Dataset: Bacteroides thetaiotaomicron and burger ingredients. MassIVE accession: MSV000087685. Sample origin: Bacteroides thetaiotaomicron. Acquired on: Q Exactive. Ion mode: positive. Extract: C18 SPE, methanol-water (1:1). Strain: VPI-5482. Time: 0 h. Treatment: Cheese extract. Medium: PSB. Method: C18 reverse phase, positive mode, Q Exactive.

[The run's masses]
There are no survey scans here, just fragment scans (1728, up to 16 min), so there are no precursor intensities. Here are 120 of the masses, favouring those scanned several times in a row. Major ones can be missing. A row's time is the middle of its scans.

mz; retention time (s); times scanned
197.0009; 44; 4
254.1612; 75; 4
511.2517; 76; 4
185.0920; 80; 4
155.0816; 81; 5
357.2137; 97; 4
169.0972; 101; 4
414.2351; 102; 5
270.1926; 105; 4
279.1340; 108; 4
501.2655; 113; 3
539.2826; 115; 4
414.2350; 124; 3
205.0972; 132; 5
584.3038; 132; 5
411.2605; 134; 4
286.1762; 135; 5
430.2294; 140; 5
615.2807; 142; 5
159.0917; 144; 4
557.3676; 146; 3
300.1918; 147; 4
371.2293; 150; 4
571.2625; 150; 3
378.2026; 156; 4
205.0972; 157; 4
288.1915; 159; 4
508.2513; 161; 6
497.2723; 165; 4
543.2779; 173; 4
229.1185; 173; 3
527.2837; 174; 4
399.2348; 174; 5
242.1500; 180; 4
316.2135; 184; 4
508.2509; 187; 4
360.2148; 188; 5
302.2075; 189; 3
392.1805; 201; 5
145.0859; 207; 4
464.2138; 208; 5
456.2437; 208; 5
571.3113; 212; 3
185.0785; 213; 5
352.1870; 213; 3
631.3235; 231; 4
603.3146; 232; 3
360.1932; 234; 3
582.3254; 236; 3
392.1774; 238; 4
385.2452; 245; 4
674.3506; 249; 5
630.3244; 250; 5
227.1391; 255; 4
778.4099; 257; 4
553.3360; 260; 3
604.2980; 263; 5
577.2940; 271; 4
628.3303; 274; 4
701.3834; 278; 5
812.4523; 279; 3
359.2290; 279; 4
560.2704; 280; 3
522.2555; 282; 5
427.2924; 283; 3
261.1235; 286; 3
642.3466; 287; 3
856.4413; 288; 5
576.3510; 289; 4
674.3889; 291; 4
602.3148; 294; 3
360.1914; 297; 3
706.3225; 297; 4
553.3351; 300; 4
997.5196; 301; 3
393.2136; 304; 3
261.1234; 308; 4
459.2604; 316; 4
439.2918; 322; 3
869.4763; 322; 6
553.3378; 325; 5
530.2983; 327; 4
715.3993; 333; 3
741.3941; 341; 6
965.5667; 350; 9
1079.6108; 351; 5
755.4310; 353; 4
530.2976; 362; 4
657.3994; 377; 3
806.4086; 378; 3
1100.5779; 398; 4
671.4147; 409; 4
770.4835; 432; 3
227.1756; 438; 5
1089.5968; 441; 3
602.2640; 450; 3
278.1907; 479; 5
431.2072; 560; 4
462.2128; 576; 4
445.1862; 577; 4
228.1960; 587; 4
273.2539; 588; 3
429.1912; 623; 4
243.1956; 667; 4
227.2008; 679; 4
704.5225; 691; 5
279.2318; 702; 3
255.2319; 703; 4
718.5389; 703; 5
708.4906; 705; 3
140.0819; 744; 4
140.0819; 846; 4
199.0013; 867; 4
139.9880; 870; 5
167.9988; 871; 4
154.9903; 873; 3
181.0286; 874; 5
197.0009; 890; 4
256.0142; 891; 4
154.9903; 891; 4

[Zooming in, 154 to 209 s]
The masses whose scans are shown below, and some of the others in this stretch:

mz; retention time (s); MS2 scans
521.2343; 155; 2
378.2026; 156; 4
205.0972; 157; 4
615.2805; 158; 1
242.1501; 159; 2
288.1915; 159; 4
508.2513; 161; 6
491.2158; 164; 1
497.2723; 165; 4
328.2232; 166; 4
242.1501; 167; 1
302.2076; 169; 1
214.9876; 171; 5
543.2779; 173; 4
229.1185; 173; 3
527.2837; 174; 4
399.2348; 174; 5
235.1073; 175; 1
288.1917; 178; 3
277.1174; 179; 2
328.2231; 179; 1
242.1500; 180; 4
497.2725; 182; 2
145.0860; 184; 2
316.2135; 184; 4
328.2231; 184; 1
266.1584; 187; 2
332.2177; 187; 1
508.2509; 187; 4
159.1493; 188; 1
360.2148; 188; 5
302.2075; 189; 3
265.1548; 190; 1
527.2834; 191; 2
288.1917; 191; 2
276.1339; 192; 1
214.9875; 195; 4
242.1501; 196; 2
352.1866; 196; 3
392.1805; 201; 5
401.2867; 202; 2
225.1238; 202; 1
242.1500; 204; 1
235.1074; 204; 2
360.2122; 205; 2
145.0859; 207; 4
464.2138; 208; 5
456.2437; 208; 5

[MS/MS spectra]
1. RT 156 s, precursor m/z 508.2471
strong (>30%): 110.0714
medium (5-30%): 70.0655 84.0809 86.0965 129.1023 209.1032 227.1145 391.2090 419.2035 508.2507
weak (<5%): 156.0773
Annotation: Low-mass fragments fit 129.1023 C6H13N2O+, 110.0714 C5H8N3+, 86.0965 C5H12N+, 84.0809 C5H10N+, 70.0655 C4H8N+. No confident formula. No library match.

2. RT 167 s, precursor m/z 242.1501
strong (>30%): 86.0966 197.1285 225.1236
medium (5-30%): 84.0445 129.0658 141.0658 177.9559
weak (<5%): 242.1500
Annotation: [M+H]+ of C11H19N3O3; a weak lead is CC(C)CC1NC(=O)C(CCC(N)=O)NC1=O or something close to it. Confidence 0.64. Class: Carboxylic acids and derivatives.
Annotated peaks: 84.0445: C4H6NO+; 86.0966: C5H12N+; 129.0658: C5H9N2O2+; 141.0658: C6H9N2O2+; 197.1285: C10H17N2O2+ loss of CH3NO; 225.1236: C11H17N2O3+ loss of NH3; 242.1500: C11H20N3O3+ precursor

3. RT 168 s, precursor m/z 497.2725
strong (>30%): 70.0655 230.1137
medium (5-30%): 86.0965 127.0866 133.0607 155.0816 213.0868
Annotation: [M+H]+ of C22H36N6O7; a weak lead is CCC(C)C(NC(=O)C1CCCN1C(=O)CN)C(=O)N1CCCC1C(=O)NC(CC(N)=O)C(=O)O or something close to it. Confidence 0.52.
Annotated peaks: 70.0655: C4H8N+; 86.0965: C5H12N+; 127.0866: C6H11N2O+; 133.0607: C4H9N2O3+; 155.0816: C7H11N2O2+; 213.0868: C9H13N2O4+; 230.1137: C9H16N3O4+
Candidates for C22H36N6O7 [M+H]+, with the chance of each: CCC(C)C(NC(=O)C1CCCN1C(=O)CN)C(=O)N1CCCC1C(=O)NC(CC(N)=O)C(=O)O: 20%; CC(C)CC(NC(=O)C1CCCN1C(=O)CN)C(=O)N1CCCC1C(=O)NC(CC(N)=O)C(=O)O (in silico): 6%; not listed: 74%

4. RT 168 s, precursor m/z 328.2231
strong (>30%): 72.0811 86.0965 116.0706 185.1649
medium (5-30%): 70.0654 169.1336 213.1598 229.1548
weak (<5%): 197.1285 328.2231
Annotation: Ion C16H30N3O4+, likely [M+H]+ of C16H29N3O4; structure open. Confidence 0.99.
Annotated peaks: 70.0654: C4H8N+; 72.0811: C4H10N+; 86.0965: C5H12N+; 116.0706: C5H10NO2+; 169.1336: C9H17N2O+; 185.1649: C10H21N2O+; 213.1598: C11H21N2O2+; 229.1548: C11H21N2O3+ loss of C5H9NO; 328.2231: C16H30N3O4+ precursor
Candidates for C16H29N3O4 [M+H]+, with the chance of each: Ile-Val-Pro, CCC(C)C(N)C(=O)NC(C(=O)N1CCCC1C(=O)O)C(C)C: 10%; Val-Ile-Pro, CCC(C)C(NC(=O)C(N)C(C)C)C(=O)N1CCCC1C(=O)O: 8%; Leu-Val-Pro, CC(C)CC(N)C(=O)NC(C(=O)N1CCCC1C(=O)O)C(C)C: 6%; Val-Leu-Pro, CC(C)CC(NC(=O)C(N)C(C)C)C(=O)N1CCCC1C(=O)O: 4%; not listed: 72%

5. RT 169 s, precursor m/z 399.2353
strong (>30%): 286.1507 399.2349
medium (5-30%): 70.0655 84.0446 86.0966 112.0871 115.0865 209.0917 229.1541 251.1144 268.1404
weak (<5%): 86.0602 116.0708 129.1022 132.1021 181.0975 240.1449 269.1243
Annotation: Likely magnesium adduct ion: MgC18H35N2O6+. Confidence 0.51.

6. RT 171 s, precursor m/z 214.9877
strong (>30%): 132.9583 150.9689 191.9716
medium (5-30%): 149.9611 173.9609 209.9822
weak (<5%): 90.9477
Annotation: Reads as inorganic or metal-containing ion. Confidence 0.80.

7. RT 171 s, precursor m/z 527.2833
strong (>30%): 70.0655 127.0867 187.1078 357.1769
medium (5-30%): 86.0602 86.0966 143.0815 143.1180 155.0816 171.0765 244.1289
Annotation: Ion C23H39N6O8+, likely [M+H]+ of C23H38N6O8; structure open. Confidence 0.87.
Annotated peaks: 70.0655: C4H8N+; 86.0602: C4H8NO+; 86.0966: C5H12N+; 127.0867: C6H11N2O+; 143.0815: C6H11N2O2+; 143.1180: C7H15N2O+; 155.0816: C7H11N2O2+; 171.0765: C7H11N2O3+; 187.1078: C8H15N2O3+; 244.1289: C10H18N3O4+; 357.1769: C15H25N4O6+

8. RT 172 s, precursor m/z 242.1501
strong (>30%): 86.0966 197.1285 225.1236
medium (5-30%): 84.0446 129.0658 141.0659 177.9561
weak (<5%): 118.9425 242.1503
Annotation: [M+H]+ of C11H19N3O3; a weak lead is CC(C)CC1NC(=O)C(CCC(N)=O)NC1=O or something close to it. Confidence 0.64.
Annotated peaks: 84.0446: C4H6NO+; 86.0966: C5H12N+; 129.0658: C5H9N2O2+; 141.0659: C6H9N2O2+; 197.1285: C10H17N2O2+ loss of CH3NO; 225.1236: C11H17N2O3+ loss of NH3; 242.1503: C11H20N3O3+ precursor

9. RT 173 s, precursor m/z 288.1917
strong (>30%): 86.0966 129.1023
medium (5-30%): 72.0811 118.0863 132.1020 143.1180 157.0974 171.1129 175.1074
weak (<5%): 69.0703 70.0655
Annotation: [M+H]+ of C13H25N3O4; a weak lead is Ile-Gly-Val, CCC(C)C(N)C(=O)NCC(=O)NC(C(=O)O)C(C)C or something close to it. Confidence 0.57.
Annotated peaks: 72.0811: C4H10N+; 86.0966: C5H12N+; 118.0863: C5H12NO2+; 129.1023: C6H13N2O+; 132.1020: C6H14NO2+; 143.1180: C7H15N2O+; 157.0974: C7H13N2O2+; 171.1129: C8H15N2O2+; 175.1074: C7H15N2O3+

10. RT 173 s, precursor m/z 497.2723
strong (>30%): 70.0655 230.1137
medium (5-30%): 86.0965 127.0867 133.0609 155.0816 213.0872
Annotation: [M+H]+ of C22H36N6O7; a weak lead is CCC(C)C(NC(=O)C1CCCN1C(=O)CN)C(=O)N1CCCC1C(=O)NC(CC(N)=O)C(=O)O or something close to it. Confidence 0.52.
Annotated peaks: 70.0655: C4H8N+; 86.0965: C5H12N+; 127.0867: C6H11N2O+; 133.0609: C4H9N2O3+; 155.0816: C7H11N2O2+; 213.0872: C9H13N2O4+; 230.1137: C9H16N3O4+
Candidates for C22H36N6O7 [M+H]+, with the chance of each: CCC(C)C(NC(=O)C1CCCN1C(=O)CN)C(=O)N1CCCC1C(=O)NC(CC(N)=O)C(=O)O: 20%; CC(C)CC(NC(=O)C1CCCN1C(=O)CN)C(=O)N1CCCC1C(=O)NC(CC(N)=O)C(=O)O (in silico): 6%; not listed: 74%

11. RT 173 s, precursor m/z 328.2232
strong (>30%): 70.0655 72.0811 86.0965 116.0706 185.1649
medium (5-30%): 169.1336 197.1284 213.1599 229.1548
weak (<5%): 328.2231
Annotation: Ion C16H30N3O4+, likely [M+H]+ of C16H29N3O4; structure open. Confidence 0.99.
Annotated peaks: 70.0655: C4H8N+; 72.0811: C4H10N+; 86.0965: C5H12N+; 116.0706: C5H10NO2+; 169.1336: C9H17N2O+; 185.1649: C10H21N2O+; 197.1284: C10H17N2O2+; 213.1599: C11H21N2O2+; 229.1548: C11H21N2O3+ loss of C5H9NO; 328.2231: C16H30N3O4+ precursor
Candidates for C16H29N3O4 [M+H]+, with the chance of each: Ile-Val-Pro, CCC(C)C(N)C(=O)NC(C(=O)N1CCCC1C(=O)O)C(C)C: 10%; Val-Ile-Pro, CCC(C)C(NC(=O)C(N)C(C)C)C(=O)N1CCCC1C(=O)O: 8%; Leu-Val-Pro, CC(C)CC(N)C(=O)NC(C(=O)N1CCCC1C(=O)O)C(C)C: 6%; Val-Leu-Pro, CC(C)CC(NC(=O)C(N)C(C)C)C(=O)N1CCCC1C(=O)O: 4%; not listed: 72%

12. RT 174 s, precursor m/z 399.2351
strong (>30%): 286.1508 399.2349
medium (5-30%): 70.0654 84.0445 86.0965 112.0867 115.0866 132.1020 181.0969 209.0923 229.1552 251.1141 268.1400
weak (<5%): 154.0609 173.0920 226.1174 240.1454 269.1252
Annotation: Likely magnesium adduct ion: MgC18H35N2O6+. Confidence 0.51.

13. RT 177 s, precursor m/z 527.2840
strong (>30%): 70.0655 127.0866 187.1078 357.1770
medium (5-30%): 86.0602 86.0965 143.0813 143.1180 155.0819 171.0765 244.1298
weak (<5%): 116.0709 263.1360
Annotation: Ion C23H39N6O8+, likely [M+H]+ of C23H38N6O8; structure open. Confidence 0.87.
Annotated peaks: 70.0655: C4H8N+; 86.0602: C4H8NO+; 86.0965: C5H12N+; 116.0709: C5H10NO2+; 127.0866: C6H11N2O+; 143.0813: C6H11N2O2+; 143.1180: C7H15N2O+; 155.0819: C7H11N2O2+; 171.0765: C7H11N2O3+; 187.1078: C8H15N2O3+; 244.1298: C10H18N3O4+; 357.1770: C15H25N4O6+

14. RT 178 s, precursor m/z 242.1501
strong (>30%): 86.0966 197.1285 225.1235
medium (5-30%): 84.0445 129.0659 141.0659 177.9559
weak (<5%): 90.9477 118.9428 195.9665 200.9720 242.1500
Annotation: [M+H]+ of C11H19N3O3; a weak lead is CC(C)CC1NC(=O)C(CCC(N)=O)NC1=O or something close to it. Confidence 0.64.
Annotated peaks: 84.0445: C4H6NO+; 86.0966: C5H12N+; 129.0659: C5H9N2O2+; 141.0659: C6H9N2O2+; 197.1285: C10H17N2O2+ loss of CH3NO; 225.1235: C11H17N2O3+ loss of NH3; 242.1500: C11H20N3O3+ precursor

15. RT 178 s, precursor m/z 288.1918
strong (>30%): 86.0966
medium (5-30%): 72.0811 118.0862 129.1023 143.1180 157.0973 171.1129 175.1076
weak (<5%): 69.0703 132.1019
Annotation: [M+H]+ of C13H25N3O4; a weak lead is Ile-Gly-Val, CCC(C)C(N)C(=O)NCC(=O)NC(C(=O)O)C(C)C or something close to it. Confidence 0.57.
Annotated peaks: 69.0703: C5H9+; 72.0811: C4H10N+; 86.0966: C5H12N+; 118.0862: C5H12NO2+; 129.1023: C6H13N2O+; 143.1180: C7H15N2O+; 157.0973: C7H13N2O2+; 171.1129: C8H15N2O2+; 175.1076: C7H15N2O3+

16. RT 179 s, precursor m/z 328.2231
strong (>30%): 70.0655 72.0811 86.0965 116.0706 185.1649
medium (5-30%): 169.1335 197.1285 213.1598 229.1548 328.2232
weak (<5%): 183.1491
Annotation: Ion C16H30N3O4+, likely [M+H]+ of C16H29N3O4; structure open. Confidence 0.98.
Annotated peaks: 70.0655: C4H8N+; 72.0811: C4H10N+; 86.0965: C5H12N+; 116.0706: C5H10NO2+; 169.1335: C9H17N2O+; 185.1649: C10H21N2O+; 197.1285: C10H17N2O2+; 213.1598: C11H21N2O2+; 229.1548: C11H21N2O3+ loss of C5H9NO; 328.2232: C16H30N3O4+ precursor
Candidates for C16H29N3O4 [M+H]+, with the chance of each: Ile-Val-Pro, CCC(C)C(N)C(=O)NC(C(=O)N1CCCC1C(=O)O)C(C)C: 10%; Val-Ile-Pro, CCC(C)C(NC(=O)C(N)C(C)C)C(=O)N1CCCC1C(=O)O: 8%; Leu-Val-Pro, CC(C)CC(N)C(=O)NC(C(=O)N1CCCC1C(=O)O)C(C)C: 6%; Val-Leu-Pro, CC(C)CC(NC(=O)C(N)C(C)C)C(=O)N1CCCC1C(=O)O: 4%; not listed: 72%

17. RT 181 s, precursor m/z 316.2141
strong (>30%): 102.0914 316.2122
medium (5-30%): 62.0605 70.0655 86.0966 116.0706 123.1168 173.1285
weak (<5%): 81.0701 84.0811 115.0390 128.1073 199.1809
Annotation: Low-mass fragments fit 123.1168 C9H15+, 116.0706 C5H10NO2+, 102.0914 C5H12NO+, 86.0966 C5H12N+, 70.0655 C4H8N+, 62.0605 C2H8NO+. No confident formula. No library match.

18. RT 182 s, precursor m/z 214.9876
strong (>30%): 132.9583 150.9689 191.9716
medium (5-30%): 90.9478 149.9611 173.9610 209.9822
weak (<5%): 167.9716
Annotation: Reads as inorganic or metal-containing ion. Confidence 0.80.

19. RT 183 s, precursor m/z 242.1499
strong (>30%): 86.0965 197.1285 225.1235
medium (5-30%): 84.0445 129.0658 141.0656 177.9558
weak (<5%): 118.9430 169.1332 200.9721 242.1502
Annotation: [M+H]+ of C11H19N3O3; a weak lead is CC(C)CC1NC(=O)C(CCC(N)=O)NC1=O or something close to it. Confidence 0.64.
Annotated peaks: 84.0445: C4H6NO+; 86.0965: C5H12N+; 129.0658: C5H9N2O2+; 141.0656: C6H9N2O2+; 197.1285: C10H17N2O2+ loss of CH3NO; 225.1235: C11H17N2O3+ loss of NH3; 242.1502: C11H20N3O3+ precursor

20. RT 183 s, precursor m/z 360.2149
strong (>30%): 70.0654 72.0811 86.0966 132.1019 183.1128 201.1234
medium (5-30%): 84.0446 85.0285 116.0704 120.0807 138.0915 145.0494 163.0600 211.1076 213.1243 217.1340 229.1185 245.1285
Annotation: [M+H]+ of C16H29N3O6; a weak lead is Glu-Val-Ile, CCC(C)C(NC(=O)C(NC(=O)C(N)CCC(=O)O)C(C)C)C(=O)O or something close to it. Confidence 0.52.
Annotated peaks: 70.0654: C4H8N+; 72.0811: C4H10N+; 84.0446: C4H6NO+; 85.0285: C4H5O2+; 86.0966: C5H12N+; 116.0704: C5H10NO2+; 120.0807: C8H10N+; 132.1019: C6H14NO2+; 138.0915: C8H12NO+; 145.0494: C6H9O4+; 163.0600: C6H11O5+; 183.1128: C9H15N2O2+; 201.1234: C9H17N2O3+; 211.1076: C10H15N2O3+; 213.1243: C10H17N2O3+; 217.1340: C13H17N2O+; 229.1185: C10H17N2O4+; 245.1285: C14H17N2O2+
Candidates for C16H29N3O6 [M+H]+, with the chance of each: Glu-Val-Ile, CCC(C)C(NC(=O)C(NC(=O)C(N)CCC(=O)O)C(C)C)C(=O)O: 25%; Glu-Val-Leu, CC(C)CC(NC(=O)C(NC(=O)C(N)CCC(=O)O)C(C)C)C(=O)O: 13%; not listed: 62%

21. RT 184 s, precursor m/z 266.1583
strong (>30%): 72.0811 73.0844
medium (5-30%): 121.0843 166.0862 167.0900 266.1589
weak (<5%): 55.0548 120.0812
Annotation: Likely Valylphenylalanine, CC(C)C(N)C(=O)NC(Cc1ccccc1)C(=O)O or a close isomer (C14H20N2O3, [M+H]+). What was isolated is the M+1 isotope of that ion. Confidence 0.70.

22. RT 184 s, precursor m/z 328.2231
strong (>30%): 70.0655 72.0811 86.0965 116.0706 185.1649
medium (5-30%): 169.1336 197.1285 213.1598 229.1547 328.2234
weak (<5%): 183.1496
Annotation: Ion C16H30N3O4+, likely [M+H]+ of C16H29N3O4; structure open. Confidence 0.98.
Annotated peaks: 70.0655: C4H8N+; 72.0811: C4H10N+; 86.0965: C5H12N+; 116.0706: C5H10NO2+; 169.1336: C9H17N2O+; 185.1649: C10H21N2O+; 197.1285: C10H17N2O2+; 213.1598: C11H21N2O2+; 229.1547: C11H21N2O3+ loss of C5H9NO; 328.2234: C16H30N3O4+ precursor
Candidates for C16H29N3O4 [M+H]+, with the chance of each: Ile-Val-Pro, CCC(C)C(N)C(=O)NC(C(=O)N1CCCC1C(=O)O)C(C)C: 10%; Val-Ile-Pro, CCC(C)C(NC(=O)C(N)C(C)C)C(=O)N1CCCC1C(=O)O: 8%; Leu-Val-Pro, CC(C)CC(N)C(=O)NC(C(=O)N1CCCC1C(=O)O)C(C)C: 6%; Val-Leu-Pro, CC(C)CC(NC(=O)C(N)C(C)C)C(=O)N1CCCC1C(=O)O: 4%; not listed: 72%

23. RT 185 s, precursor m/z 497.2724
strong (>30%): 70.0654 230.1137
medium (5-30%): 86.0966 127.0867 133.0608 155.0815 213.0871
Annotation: [M+H]+ of C22H36N6O7; a weak lead is CCC(C)C(NC(=O)C1CCCN1C(=O)CN)C(=O)N1CCCC1C(=O)NC(CC(N)=O)C(=O)O or something close to it. Confidence 0.52.
Annotated peaks: 70.0654: C4H8N+; 86.0966: C5H12N+; 127.0867: C6H11N2O+; 133.0608: C4H9N2O3+; 155.0815: C7H11N2O2+; 213.0871: C9H13N2O4+; 230.1137: C9H16N3O4+
Candidates for C22H36N6O7 [M+H]+, with the chance of each: CCC(C)C(NC(=O)C1CCCN1C(=O)CN)C(=O)N1CCCC1C(=O)NC(CC(N)=O)C(=O)O: 20%; CC(C)CC(NC(=O)C1CCCN1C(=O)CN)C(=O)N1CCCC1C(=O)NC(CC(N)=O)C(=O)O (in silico): 6%; not listed: 74%

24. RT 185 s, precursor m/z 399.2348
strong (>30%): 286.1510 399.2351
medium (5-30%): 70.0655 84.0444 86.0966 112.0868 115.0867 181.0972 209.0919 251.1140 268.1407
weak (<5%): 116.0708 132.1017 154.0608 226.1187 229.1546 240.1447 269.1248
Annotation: Likely magnesium adduct ion: MgC18H35N2O6+. Confidence 0.51.

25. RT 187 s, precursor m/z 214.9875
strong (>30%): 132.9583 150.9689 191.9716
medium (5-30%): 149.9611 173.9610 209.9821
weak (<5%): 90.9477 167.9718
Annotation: Reads as inorganic or metal-containing ion. Confidence 0.80.

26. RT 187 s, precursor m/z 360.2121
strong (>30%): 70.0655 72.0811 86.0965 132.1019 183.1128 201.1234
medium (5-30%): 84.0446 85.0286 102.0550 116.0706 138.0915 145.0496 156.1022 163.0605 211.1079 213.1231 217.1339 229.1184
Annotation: Best ion formula, uncertain: C16H30N3O6+. This scan alone may not settle the call. Confidence 0.61.
Annotated peaks: 70.0655: C4H8N+; 72.0811: C4H10N+; 84.0446: C4H6NO+; 85.0286: C4H5O2+; 86.0965: C5H12N+; 102.0550: C4H8NO2+; 116.0706: C5H10NO2+; 132.1019: C6H14NO2+; 138.0915: C8H12NO+; 145.0496: C6H9O4+; 156.1022: C8H14NO2+; 163.0605: C6H11O5+; 183.1128: C9H15N2O2+; 201.1234: C9H17N2O3+; 211.1079: C10H15N2O3+; 213.1231: C10H17N2O3+; 217.1339: C13H17N2O+; 229.1184: C10H17N2O4+
Candidates for C16H29N3O6 [M+H]+, with the chance of each: Glu-Ile-Val, CCC(C)C(NC(=O)C(N)CCC(=O)O)C(=O)NC(C(=O)O)C(C)C: 19%; Glu-Leu-Val, CC(C)CC(NC(=O)C(N)CCC(=O)O)C(=O)NC(C(=O)O)C(C)C: 5%; not listed: 76%

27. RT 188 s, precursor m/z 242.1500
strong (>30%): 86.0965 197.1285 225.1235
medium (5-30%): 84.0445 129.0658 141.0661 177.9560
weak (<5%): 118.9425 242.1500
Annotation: [M+H]+ of C11H19N3O3; a weak lead is CC(C)CC1NC(=O)C(CCC(N)=O)NC1=O or something close to it. Confidence 0.64.
Annotated peaks: 84.0445: C4H6NO+; 86.0965: C5H12N+; 129.0658: C5H9N2O2+; 141.0661: C6H9N2O2+; 197.1285: C10H17N2O2+ loss of CH3NO; 225.1235: C11H17N2O3+ loss of NH3; 242.1500: C11H20N3O3+ precursor

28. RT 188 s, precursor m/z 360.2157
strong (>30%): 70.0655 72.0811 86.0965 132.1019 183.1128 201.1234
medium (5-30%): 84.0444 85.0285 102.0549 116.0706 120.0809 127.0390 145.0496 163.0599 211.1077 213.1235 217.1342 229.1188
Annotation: Best ion formula, uncertain: C21H30NO4+. This spectrum alone may not be enough to confirm it. Confidence 0.59.
Annotated peaks: 70.0655: C4H8N+; 72.0811: C4H10N+; 84.0444: C4H6NO+; 85.0285: C4H5O2+; 86.0965: C5H12N+; 102.0549: C4H8NO2+; 116.0706: C5H10NO2+; 120.0809: C8H10N+; 127.0390: C6H7O3+; 132.1019: C6H14NO2+; 145.0496: C6H9O4+

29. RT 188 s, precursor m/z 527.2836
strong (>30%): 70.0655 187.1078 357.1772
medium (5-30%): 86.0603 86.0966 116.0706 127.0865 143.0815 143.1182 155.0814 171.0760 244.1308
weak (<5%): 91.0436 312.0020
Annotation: Ion C23H39N6O8+, likely [M+H]+ of C23H38N6O8; structure open. Confidence 0.87.
Annotated peaks: 70.0655: C4H8N+; 86.0603: C4H8NO+; 86.0966: C5H12N+; 116.0706: C5H10NO2+; 127.0865: C6H11N2O+; 143.0815: C6H11N2O2+; 143.1182: C7H15N2O+; 155.0814: C7H11N2O2+; 171.0760: C7H11N2O3+; 187.1078: C8H15N2O3+; 357.1772: C15H25N4O6+

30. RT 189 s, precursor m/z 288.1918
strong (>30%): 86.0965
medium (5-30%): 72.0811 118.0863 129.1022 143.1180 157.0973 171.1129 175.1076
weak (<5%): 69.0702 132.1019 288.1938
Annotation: [M+H]+ of C13H25N3O4; a weak lead is Ile-Gly-Val, CCC(C)C(N)C(=O)NCC(=O)NC(C(=O)O)C(C)C or something close to it. Confidence 0.57. Class: Polypeptides.
Annotated peaks: 69.0702: C5H9+; 72.0811: C4H10N+; 86.0965: C5H12N+; 118.0863: C5H12NO2+; 129.1022: C6H13N2O+; 143.1180: C7H15N2O+; 157.0973: C7H13N2O2+; 171.1129: C8H15N2O2+; 175.1076: C7H15N2O3+; 288.1938: C13H26N3O4+ precursor

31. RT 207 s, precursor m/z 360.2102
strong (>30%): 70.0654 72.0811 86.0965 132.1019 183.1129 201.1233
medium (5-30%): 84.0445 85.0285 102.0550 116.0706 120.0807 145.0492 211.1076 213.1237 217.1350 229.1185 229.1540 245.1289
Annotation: Low-mass fragments fit 132.1019 C6H14NO2+, 120.0807 C8H10N+, 116.0706 C5H10NO2+, 102.0550 C4H8NO2+, 86.0965 C5H12N+, 85.0285 C4H5O2+, 84.0445 C4H6NO+, 72.0811 C4H10N+, 70.0654 C4H8N+. No confident formula. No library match.

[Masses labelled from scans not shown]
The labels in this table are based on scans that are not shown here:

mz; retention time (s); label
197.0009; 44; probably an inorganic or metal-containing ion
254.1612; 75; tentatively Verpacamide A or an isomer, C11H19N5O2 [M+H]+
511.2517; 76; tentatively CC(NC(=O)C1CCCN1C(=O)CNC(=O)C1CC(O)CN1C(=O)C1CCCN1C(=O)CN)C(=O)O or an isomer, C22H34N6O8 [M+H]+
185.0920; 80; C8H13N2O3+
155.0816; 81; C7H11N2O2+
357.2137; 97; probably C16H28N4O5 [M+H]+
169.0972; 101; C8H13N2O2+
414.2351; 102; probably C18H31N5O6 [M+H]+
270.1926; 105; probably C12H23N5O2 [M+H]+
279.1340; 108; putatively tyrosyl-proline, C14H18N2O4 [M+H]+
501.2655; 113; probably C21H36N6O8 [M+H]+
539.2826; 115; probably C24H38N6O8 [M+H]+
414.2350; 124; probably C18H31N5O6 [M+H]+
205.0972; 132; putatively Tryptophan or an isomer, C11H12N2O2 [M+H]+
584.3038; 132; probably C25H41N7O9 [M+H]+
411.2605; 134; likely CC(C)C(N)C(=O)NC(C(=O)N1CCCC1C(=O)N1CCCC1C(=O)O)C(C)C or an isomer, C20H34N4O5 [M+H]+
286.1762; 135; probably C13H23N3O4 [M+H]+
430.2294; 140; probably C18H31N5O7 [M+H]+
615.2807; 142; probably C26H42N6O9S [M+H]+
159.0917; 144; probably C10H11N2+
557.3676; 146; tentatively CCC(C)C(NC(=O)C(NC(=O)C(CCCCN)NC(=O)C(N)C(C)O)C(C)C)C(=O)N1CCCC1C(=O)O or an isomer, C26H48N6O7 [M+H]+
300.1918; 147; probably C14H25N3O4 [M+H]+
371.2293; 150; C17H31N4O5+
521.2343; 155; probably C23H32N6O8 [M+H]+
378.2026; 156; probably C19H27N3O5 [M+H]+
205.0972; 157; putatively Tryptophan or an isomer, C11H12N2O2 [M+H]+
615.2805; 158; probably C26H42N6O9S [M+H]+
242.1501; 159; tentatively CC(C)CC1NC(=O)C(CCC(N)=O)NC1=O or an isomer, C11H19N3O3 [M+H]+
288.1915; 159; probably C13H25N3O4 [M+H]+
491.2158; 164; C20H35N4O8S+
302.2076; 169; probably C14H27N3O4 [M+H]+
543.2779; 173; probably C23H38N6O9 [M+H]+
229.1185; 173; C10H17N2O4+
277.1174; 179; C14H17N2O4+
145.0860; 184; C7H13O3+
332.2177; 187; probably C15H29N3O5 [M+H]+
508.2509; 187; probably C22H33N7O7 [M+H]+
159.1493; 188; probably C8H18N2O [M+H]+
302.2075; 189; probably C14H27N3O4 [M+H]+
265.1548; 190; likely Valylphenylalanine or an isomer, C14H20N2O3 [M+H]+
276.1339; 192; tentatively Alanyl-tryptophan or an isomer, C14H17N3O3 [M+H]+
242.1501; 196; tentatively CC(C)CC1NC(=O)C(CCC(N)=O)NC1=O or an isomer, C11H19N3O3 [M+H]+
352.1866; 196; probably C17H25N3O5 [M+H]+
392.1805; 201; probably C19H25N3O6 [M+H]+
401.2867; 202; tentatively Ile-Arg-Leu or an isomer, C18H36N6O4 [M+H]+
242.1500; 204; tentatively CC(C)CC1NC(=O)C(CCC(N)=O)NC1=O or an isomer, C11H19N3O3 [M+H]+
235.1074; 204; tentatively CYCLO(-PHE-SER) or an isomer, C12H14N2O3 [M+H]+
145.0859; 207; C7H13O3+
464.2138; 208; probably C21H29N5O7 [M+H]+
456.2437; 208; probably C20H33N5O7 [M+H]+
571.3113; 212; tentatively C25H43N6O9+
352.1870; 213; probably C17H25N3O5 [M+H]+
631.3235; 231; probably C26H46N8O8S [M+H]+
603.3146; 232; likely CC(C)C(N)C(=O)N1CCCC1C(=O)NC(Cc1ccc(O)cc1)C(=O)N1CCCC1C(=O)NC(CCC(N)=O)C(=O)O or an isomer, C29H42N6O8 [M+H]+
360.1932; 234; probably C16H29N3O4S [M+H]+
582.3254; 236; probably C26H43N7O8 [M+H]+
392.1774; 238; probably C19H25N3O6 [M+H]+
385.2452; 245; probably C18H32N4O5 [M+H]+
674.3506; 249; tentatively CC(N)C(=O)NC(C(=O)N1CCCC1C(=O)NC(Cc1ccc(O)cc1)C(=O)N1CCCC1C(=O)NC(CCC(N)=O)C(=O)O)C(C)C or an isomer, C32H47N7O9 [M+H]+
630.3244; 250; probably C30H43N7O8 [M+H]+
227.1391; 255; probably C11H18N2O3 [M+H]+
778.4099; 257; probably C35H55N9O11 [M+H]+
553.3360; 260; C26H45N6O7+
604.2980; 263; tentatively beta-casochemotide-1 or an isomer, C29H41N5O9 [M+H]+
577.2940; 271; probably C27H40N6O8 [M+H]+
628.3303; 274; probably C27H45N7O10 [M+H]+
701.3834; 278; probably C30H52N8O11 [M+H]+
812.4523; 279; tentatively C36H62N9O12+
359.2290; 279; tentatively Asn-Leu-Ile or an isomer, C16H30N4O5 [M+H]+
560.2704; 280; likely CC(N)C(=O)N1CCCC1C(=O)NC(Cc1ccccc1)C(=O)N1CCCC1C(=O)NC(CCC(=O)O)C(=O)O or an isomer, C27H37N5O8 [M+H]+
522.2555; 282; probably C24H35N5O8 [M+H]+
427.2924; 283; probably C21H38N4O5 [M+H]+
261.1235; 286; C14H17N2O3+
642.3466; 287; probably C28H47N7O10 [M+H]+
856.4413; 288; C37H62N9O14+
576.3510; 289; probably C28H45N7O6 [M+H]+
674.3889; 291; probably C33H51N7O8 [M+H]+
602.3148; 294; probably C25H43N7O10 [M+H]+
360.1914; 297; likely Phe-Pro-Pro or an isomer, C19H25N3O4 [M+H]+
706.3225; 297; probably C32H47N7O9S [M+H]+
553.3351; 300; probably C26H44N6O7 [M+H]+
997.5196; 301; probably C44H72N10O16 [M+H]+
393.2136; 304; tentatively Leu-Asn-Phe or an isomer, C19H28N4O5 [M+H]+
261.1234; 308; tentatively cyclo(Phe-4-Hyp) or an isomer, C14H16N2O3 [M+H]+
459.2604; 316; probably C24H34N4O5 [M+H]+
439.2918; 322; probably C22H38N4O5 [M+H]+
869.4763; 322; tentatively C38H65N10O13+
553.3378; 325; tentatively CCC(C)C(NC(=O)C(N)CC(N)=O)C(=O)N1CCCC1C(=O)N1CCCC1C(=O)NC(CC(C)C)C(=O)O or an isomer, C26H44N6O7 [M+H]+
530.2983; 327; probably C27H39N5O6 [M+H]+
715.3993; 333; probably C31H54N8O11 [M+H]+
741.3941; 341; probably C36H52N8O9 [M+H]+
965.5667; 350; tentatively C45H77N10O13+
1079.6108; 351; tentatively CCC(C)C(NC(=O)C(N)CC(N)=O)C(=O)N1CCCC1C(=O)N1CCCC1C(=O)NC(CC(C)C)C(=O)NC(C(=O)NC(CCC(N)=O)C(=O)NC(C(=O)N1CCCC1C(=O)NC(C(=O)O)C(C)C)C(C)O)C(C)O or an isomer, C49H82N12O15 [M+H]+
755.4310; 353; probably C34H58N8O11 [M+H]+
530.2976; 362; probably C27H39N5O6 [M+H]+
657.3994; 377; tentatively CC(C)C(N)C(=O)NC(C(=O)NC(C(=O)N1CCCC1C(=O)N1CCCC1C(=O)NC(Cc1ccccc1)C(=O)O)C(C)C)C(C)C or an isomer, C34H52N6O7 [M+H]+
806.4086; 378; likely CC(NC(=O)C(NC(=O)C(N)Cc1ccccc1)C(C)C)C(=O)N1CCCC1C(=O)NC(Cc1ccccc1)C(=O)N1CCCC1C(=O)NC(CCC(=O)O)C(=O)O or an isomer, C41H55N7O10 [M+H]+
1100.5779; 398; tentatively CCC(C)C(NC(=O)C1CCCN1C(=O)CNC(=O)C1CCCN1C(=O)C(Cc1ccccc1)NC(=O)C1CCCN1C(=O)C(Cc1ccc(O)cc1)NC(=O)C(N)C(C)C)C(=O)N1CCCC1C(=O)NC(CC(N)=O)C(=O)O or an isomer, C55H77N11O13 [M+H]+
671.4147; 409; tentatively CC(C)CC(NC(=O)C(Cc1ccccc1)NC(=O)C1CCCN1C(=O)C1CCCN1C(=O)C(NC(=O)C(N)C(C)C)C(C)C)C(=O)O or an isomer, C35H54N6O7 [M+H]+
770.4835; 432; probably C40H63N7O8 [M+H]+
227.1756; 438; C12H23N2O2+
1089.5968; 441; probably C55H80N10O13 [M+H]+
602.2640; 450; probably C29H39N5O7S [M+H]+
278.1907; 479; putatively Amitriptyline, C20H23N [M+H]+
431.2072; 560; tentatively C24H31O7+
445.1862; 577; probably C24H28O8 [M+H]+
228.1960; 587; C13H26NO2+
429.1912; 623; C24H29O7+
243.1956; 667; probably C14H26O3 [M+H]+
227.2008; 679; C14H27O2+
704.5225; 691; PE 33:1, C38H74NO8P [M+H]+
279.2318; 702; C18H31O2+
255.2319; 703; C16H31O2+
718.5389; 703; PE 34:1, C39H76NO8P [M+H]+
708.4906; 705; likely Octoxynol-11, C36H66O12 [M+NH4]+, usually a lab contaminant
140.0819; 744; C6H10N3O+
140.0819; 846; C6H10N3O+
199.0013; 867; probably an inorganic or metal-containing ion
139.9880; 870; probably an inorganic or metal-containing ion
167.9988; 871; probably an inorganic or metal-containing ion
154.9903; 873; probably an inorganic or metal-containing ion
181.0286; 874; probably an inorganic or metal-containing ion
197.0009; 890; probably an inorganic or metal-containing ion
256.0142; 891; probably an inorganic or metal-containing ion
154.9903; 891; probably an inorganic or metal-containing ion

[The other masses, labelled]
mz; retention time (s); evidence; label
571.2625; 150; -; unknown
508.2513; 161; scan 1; unknown
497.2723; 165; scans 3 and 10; tentatively CCC(C)C(NC(=O)C1CCCN1C(=O)CN)C(=O)N1CCCC1C(=O)NC(CC(N)=O)C(=O)O or an isomer, C22H36N6O7 [M+H]+
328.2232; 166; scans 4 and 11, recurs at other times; probably C16H29N3O4 [M+H]+ (perhaps background, or a peak's tail)
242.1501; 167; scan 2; tentatively CC(C)CC1NC(=O)C(CCC(N)=O)NC1=O or an isomer, C11H19N3O3 [M+H]+
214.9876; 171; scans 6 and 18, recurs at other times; probably an inorganic or metal-containing ion (perhaps background, or a peak's tail)
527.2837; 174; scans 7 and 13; probably C23H38N6O8 [M+H]+
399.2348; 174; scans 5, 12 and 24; probably a magnesium adduct ion
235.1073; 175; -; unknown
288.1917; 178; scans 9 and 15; tentatively Ile-Gly-Val or an isomer, C13H25N3O4 [M+H]+
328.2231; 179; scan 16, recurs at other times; probably C16H29N3O4 [M+H]+ (perhaps background, or a peak's tail)
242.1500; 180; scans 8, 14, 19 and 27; tentatively CC(C)CC1NC(=O)C(CCC(N)=O)NC1=O or an isomer, C11H19N3O3 [M+H]+
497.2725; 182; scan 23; tentatively CCC(C)C(NC(=O)C1CCCN1C(=O)CN)C(=O)N1CCCC1C(=O)NC(CC(N)=O)C(=O)O or an isomer, C22H36N6O7 [M+H]+
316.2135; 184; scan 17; unknown
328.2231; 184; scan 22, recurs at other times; probably C16H29N3O4 [M+H]+ (perhaps background, or a peak's tail)
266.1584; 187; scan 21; perhaps an isotope peak of C14H21N2O3+
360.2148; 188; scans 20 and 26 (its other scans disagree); tentatively Glu-Val-Ile or an isomer, C16H29N3O6 [M+H]+
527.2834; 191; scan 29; probably C23H38N6O8 [M+H]+
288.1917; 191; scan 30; tentatively Ile-Gly-Val or an isomer, C13H25N3O4 [M+H]+
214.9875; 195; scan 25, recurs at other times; probably an inorganic or metal-containing ion (perhaps background, or a peak's tail)
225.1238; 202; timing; probably [M+H-NH3]+ of the molecule that gives 242.1500 (tentatively CC(C)CC1NC(=O)C(CCC(N)=O)NC1=O or an isomer)
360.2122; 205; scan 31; unknown
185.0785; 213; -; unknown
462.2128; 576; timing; probably [M+NH4]+ of the molecule that gives 445.1862 (C24H28O8)
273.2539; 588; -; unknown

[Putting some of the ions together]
- At 204 s, 2 masses probably come from one molecule, tentatively CC(C)CC1NC(=O)C(CCC(N)=O)NC1=O or an isomer (C11H19N3O3): 242.1500 [M+H]+ and 225.1238 [M+H-NH3]+.
- At 577 s, 2 masses probably come from one molecule, C24H28O8: 445.1862 [M+H]+ and 462.2128 [M+NH4]+.